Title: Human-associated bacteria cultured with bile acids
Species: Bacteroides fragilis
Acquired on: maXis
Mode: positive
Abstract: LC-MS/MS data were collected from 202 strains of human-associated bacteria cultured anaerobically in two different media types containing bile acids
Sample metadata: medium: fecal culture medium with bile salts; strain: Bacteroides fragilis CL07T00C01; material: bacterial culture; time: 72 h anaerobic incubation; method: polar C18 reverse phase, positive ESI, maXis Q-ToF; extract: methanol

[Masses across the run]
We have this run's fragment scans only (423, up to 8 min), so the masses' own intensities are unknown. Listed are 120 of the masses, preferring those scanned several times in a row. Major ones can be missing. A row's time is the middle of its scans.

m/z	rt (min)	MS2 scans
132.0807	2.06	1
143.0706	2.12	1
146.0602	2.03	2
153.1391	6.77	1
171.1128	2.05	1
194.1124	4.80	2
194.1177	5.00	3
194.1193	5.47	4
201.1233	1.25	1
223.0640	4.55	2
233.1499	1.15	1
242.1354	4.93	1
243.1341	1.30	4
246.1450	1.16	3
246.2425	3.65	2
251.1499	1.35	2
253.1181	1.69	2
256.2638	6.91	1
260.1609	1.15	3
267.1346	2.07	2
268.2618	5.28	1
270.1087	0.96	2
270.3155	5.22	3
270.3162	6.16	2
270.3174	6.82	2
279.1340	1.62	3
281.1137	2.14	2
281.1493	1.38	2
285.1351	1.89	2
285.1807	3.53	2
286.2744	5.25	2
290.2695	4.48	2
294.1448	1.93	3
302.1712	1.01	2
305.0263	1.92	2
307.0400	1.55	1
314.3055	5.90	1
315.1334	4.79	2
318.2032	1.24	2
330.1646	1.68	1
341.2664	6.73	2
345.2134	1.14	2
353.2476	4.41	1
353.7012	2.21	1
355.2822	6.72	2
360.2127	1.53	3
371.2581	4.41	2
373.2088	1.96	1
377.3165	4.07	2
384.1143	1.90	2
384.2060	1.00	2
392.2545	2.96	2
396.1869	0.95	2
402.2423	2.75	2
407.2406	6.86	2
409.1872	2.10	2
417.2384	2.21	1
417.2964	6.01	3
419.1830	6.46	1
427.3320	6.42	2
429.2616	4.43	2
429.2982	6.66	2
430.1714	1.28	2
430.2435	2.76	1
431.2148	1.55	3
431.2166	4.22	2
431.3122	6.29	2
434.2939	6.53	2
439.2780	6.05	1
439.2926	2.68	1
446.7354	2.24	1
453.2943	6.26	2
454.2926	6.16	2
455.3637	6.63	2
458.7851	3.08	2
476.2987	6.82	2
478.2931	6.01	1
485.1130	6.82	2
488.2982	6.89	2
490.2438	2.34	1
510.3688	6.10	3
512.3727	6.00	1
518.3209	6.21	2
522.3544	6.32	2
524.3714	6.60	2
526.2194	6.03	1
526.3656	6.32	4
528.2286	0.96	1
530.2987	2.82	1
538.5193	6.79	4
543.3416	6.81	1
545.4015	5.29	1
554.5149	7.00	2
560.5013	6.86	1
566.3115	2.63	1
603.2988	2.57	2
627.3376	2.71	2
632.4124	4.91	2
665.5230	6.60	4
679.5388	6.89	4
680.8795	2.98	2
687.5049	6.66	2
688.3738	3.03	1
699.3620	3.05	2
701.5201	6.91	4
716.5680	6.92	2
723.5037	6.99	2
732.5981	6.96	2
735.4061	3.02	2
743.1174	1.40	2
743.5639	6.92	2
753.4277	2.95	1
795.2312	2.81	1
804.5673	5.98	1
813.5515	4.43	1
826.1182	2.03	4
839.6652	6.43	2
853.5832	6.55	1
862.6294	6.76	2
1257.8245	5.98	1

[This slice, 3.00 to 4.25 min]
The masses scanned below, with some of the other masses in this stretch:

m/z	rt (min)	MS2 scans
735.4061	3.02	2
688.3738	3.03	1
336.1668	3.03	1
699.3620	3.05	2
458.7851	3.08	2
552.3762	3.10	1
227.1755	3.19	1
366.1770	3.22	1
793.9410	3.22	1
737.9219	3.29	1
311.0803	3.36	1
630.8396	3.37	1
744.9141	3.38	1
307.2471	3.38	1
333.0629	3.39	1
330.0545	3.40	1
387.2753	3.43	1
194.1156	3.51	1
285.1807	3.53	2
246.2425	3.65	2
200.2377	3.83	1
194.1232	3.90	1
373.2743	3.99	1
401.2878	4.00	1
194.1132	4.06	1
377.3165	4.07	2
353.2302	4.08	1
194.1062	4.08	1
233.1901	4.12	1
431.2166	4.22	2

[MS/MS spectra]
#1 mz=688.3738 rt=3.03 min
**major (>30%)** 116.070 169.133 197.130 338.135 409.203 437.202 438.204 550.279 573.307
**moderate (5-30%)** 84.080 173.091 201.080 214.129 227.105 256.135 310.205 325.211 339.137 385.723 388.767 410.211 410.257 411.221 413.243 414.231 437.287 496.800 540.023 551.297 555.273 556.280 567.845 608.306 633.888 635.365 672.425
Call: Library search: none. No confident formula. By mass alone: 116.070 C5H10NO2+, 84.080 C5H10N+.

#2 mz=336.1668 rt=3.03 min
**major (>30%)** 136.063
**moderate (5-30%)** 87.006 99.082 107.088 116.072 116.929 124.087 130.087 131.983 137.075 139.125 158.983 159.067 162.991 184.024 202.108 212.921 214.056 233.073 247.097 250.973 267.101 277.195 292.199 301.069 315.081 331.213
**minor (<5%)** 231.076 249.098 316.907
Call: C15H22N5O4+; most likely C15H21N5O4 as [M+H]+. No structure assigned. Estimated probability 0.81.
Peaks: m/z 116.072 C5H10NO2+ | m/z 124.087 C6H10N3+ | m/z 130.087 C6H12NO2+ | m/z 136.063 C5H6N5+ | m/z 159.067 C8H7N4+ | m/z 231.076 C12H11N2O3+ | m/z 249.098 C11H13N4O3+ (C4H9NO lost)

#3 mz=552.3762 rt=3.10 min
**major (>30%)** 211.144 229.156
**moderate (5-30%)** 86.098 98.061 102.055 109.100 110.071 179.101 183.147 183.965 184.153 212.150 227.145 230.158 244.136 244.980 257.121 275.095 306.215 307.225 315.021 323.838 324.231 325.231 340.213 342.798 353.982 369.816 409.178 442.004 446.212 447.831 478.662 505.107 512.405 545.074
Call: Ion formula probably C28H50N5O6+. Estimated probability 0.69.
Chance of each structure for C28H49N5O6 [M+H]+: CCC(C)C(N)C(=O)N1CCCC1C(=O)NC(C(=O)N1CCCC1C(=O)NC(C(=O)O)C(C)CC)C(C)CC (in silico): 20% | not listed: 80%
Peaks: m/z 86.098 C5H12N+ | m/z 98.061 C5H8NO+ | m/z 102.055 C4H8NO2+ | m/z 109.100 C8H13+ | m/z 110.071 C5H8N3+ | m/z 211.144 C11H19N2O2+ | m/z 229.156 C11H21N2O3+ | m/z 275.095 C18H13NO2+• | m/z 306.215 C12H28N5O4+ | m/z 307.225 C14H31N2O5+ | m/z 340.213 C18H30NO5+

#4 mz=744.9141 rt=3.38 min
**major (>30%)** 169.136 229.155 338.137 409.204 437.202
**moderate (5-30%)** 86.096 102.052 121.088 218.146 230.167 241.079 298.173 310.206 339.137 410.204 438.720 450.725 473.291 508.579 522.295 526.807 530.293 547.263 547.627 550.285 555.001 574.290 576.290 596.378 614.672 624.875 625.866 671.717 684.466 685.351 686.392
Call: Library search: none. No confident formula. By mass alone: 86.096 C5H12N+. Possible markers: 86.096 (leucine or isoleucine immonium).

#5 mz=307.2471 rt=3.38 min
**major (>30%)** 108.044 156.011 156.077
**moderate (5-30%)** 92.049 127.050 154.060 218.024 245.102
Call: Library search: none. No confident formula. By mass alone: 92.049 C6H6N+.

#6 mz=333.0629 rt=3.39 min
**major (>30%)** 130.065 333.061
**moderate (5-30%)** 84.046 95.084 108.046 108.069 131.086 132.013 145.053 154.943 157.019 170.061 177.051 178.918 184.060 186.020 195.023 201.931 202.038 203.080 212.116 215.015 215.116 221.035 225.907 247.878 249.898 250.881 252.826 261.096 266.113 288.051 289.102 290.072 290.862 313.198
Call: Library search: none. No confident formula. By mass alone: 131.086 C10H11+, 130.065 C9H8N+. Possible markers: 130.065 (indole methylene).

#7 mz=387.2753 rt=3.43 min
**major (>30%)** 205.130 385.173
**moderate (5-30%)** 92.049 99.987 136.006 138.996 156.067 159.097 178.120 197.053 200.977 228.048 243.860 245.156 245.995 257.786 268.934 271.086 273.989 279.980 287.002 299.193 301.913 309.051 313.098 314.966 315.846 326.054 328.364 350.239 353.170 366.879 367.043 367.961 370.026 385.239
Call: Ion formula probably C20H36N4NaO2+. This scan alone may not settle the call. Some main peaks are unassigned, so the spectrum may be mixed.

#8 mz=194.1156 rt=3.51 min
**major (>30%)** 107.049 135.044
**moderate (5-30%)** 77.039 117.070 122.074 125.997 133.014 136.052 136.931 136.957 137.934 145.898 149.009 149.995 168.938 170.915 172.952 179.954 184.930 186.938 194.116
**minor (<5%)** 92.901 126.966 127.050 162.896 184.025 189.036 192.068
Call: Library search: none. No confident formula.

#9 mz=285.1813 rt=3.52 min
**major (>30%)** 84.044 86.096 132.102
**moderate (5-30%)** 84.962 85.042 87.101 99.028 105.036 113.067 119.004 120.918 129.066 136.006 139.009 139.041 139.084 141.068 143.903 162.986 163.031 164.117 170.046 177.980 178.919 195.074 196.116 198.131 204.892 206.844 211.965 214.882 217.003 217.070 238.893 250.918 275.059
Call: Ion formula probably C14H25N2O4+. Estimated probability 0.65.
Peaks: m/z 84.044 C4H6NO+ | m/z 86.096 C5H12N+ | m/z 129.066 C5H9N2O2+ | m/z 132.102 C6H14NO2+

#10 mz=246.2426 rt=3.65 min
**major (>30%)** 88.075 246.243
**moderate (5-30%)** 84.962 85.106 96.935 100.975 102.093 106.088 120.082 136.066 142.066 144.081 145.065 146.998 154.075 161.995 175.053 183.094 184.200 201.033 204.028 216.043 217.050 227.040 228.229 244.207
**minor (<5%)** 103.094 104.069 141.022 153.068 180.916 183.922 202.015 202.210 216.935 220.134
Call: Ion formula probably C14H32NO2+.

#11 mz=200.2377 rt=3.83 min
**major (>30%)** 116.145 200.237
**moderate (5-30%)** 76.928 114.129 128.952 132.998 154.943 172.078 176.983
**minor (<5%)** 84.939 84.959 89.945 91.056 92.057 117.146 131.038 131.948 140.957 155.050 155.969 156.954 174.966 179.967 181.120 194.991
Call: Composition C13H30N+; not identified further. This scan alone may not settle the call.

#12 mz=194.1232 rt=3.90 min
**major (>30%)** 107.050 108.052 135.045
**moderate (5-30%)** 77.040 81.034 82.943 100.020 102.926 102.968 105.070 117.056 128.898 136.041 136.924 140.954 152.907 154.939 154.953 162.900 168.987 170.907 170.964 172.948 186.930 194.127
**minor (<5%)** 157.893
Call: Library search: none. No confident formula.

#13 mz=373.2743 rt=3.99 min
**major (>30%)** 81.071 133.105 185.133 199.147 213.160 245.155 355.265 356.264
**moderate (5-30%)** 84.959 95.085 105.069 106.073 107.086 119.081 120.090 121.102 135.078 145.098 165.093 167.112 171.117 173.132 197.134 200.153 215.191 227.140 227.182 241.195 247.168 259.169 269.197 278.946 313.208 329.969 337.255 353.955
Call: Composition C24H37O3+; not identified further. Some main peaks are unassigned, so the spectrum may be mixed.

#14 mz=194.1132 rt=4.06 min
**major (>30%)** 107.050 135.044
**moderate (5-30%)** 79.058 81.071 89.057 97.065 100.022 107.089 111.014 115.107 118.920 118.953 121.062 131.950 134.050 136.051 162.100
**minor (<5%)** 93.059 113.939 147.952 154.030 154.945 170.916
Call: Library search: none. No confident formula.

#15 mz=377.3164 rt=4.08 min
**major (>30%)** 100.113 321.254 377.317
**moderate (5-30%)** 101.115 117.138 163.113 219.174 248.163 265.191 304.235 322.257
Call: [M+H]+ of C23H40N2O2, probably CC(C)(C)c1cc(CCC(=O)NCCCCCCN)cc(C(C)(C)C)c1O. Estimated probability 0.79. Likely class: Benzene and substituted derivatives.
Chance of each structure for C23H40N2O2 [M+H]+: CC(C)(C)c1cc(CCC(=O)NCCCCCCN)cc(C(C)(C)C)c1O: 79% | not listed: 21%
Peaks: m/z 100.113 C6H14N+ from *CCCCCCN | m/z 117.138 C6H17N2+ from *NCCCCCCN | m/z 163.113 C11H15O+ | m/z 219.174 C15H23O+ from *Cc1cc(C(C)(C)C)c(O)c(C(C)(C)C)c1 | m/z 265.191 C15H25N2O2+ | m/z 321.254 C19H33N2O2+ from *c1cc(CCC(=O)NCCCCCCN)cc(C(C)(C)C)c1O | m/z 377.317 C23H41N2O2+ precursor

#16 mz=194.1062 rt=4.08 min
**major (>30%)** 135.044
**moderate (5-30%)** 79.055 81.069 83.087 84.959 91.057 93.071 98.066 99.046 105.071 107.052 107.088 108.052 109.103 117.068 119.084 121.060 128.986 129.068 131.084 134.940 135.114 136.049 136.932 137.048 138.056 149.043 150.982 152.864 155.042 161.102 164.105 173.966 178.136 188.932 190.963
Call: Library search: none. No confident formula. By mass alone: 138.056 C7H8NO2+.

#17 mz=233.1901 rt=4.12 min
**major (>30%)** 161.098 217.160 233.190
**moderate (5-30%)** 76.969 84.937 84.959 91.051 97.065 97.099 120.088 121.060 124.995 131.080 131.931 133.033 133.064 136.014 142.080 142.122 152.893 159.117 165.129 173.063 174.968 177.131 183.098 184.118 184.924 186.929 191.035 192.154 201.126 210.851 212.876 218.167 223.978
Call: Ion formula probably C16H25O+.

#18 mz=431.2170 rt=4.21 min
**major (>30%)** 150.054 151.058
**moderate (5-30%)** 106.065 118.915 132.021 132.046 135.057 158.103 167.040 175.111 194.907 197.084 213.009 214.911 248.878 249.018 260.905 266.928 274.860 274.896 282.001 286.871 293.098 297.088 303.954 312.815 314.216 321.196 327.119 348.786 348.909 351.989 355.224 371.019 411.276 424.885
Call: Ion formula probably C23H31N2O6+.

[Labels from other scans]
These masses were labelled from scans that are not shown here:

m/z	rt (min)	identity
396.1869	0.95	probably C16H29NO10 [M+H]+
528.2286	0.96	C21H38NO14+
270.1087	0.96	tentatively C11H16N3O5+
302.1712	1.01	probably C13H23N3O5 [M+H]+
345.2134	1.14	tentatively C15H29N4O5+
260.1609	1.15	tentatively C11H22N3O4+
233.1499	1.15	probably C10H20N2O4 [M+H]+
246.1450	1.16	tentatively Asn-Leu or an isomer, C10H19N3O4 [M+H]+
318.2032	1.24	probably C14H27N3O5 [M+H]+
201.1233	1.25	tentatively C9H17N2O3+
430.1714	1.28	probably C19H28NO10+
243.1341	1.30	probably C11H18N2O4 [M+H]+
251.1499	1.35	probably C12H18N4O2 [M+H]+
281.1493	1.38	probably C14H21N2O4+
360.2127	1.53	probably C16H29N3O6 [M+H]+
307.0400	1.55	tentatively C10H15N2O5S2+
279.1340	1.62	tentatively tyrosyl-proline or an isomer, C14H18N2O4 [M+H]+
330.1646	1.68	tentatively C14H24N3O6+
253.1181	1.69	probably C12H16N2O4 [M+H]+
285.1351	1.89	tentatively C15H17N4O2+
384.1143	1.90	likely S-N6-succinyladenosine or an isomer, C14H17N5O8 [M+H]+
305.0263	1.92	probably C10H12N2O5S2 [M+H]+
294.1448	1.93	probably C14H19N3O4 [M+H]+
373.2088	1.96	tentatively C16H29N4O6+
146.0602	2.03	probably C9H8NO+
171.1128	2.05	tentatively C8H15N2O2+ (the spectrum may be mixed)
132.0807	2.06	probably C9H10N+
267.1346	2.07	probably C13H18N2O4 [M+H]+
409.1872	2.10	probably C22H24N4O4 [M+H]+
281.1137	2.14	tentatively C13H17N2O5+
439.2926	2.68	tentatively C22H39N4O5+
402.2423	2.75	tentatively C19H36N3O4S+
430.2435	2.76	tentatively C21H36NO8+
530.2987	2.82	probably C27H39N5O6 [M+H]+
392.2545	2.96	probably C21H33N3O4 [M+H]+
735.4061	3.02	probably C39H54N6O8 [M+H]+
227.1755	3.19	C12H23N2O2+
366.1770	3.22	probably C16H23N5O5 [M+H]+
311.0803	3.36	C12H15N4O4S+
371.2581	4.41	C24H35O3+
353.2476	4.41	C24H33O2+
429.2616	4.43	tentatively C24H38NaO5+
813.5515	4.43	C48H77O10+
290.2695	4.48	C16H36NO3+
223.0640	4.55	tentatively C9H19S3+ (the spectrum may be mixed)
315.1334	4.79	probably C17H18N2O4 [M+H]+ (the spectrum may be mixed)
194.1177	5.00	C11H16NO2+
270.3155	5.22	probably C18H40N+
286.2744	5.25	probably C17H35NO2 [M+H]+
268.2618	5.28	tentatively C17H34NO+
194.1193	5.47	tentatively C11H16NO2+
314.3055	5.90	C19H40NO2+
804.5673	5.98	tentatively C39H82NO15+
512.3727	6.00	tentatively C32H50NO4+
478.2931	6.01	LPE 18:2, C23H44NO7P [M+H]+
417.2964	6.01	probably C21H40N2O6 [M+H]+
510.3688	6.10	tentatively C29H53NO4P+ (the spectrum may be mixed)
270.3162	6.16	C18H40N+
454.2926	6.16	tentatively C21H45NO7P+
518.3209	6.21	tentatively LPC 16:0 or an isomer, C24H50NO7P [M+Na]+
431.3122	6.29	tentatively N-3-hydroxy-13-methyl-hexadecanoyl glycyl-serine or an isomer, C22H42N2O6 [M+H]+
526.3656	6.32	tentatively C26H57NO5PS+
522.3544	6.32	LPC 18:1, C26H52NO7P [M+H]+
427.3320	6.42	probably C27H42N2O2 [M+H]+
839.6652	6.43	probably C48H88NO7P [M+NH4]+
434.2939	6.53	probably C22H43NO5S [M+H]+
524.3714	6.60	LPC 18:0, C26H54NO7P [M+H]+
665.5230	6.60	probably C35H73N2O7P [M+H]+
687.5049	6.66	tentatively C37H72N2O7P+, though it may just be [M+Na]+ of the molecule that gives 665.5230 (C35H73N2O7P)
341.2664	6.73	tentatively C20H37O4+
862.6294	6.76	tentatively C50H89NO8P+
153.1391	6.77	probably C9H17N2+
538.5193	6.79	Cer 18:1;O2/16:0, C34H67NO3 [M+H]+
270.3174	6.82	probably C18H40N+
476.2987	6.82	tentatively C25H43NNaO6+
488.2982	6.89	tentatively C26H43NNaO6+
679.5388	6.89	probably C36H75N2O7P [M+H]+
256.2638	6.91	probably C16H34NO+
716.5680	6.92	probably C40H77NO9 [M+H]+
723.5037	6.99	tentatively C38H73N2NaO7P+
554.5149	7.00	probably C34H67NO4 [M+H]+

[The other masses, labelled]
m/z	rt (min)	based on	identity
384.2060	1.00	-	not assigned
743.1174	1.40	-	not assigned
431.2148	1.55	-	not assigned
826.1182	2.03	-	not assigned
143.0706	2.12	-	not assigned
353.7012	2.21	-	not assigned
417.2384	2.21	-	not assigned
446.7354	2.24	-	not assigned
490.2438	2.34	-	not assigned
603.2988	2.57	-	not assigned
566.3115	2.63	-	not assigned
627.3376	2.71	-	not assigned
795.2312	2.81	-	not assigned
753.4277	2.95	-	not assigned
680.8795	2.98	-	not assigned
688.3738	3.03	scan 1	not assigned
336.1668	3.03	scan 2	probably C15H21N5O4 [M+H]+
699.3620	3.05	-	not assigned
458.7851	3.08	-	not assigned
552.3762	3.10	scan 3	tentatively C28H50N5O6+
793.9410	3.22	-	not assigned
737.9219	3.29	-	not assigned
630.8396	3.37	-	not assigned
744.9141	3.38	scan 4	not assigned
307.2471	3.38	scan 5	not assigned
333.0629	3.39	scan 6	not assigned
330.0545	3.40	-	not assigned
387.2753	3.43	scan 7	tentatively C20H36N4NaO2+ (the spectrum may be mixed)
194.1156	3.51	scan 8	not assigned
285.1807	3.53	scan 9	tentatively C14H25N2O4+
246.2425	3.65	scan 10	tentatively C14H32NO2+
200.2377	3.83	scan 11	probably C13H30N+
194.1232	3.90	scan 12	not assigned
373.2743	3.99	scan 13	probably C24H37O3+ (the spectrum may be mixed)
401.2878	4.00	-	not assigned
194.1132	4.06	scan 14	not assigned
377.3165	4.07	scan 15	likely CC(C)(C)c1cc(CCC(=O)NCCCCCCN)cc(C(C)(C)C)c1O, C23H40N2O2 [M+H]+, usually a lab contaminant
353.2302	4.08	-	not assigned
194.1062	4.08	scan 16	not assigned
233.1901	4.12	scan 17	tentatively C16H25O+
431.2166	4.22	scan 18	tentatively C23H31N2O6+
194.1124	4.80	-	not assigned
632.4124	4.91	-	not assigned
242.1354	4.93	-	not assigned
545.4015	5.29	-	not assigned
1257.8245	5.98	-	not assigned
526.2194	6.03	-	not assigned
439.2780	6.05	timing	probably [M+Na]+ of the molecule that gives 417.2964 (C21H40N2O6)
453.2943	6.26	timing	probably [M+Na]+ of the molecule that gives 431.3122 (C22H42N2O6)
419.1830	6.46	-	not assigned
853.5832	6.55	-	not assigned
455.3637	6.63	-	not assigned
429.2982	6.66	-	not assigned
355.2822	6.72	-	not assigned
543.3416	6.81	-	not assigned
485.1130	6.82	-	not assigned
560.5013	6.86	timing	probably [M+Na]+ of the molecule that gives 538.5193 (Cer 18:1;O2/16:0)
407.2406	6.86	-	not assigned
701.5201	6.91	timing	probably [M+Na]+ of the molecule that gives 679.5388 (C36H75N2O7P)
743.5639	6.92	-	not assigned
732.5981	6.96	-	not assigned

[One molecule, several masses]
- At 6.01 min, 2 masses probably come from one molecule, C21H40N2O6: 417.2964 [M+H]+ and 439.2780 [M+Na]+.
- At 6.29 min, 2 masses probably come from one molecule, tentatively N-3-hydroxy-13-methyl-hexadecanoyl glycyl-serine or an isomer (C22H42N2O6): 431.3122 [M+H]+ and 453.2943 [M+Na]+.
- At 6.79 min, 2 masses probably come from one molecule, Cer 18:1;O2/16:0 (C34H67NO3): 538.5193 [M+H]+ and 560.5013 [M+Na]+.
- At 6.89 min, 2 masses probably come from one molecule, C36H75N2O7P: 679.5388 [M+H]+ and 701.5201 [M+Na]+.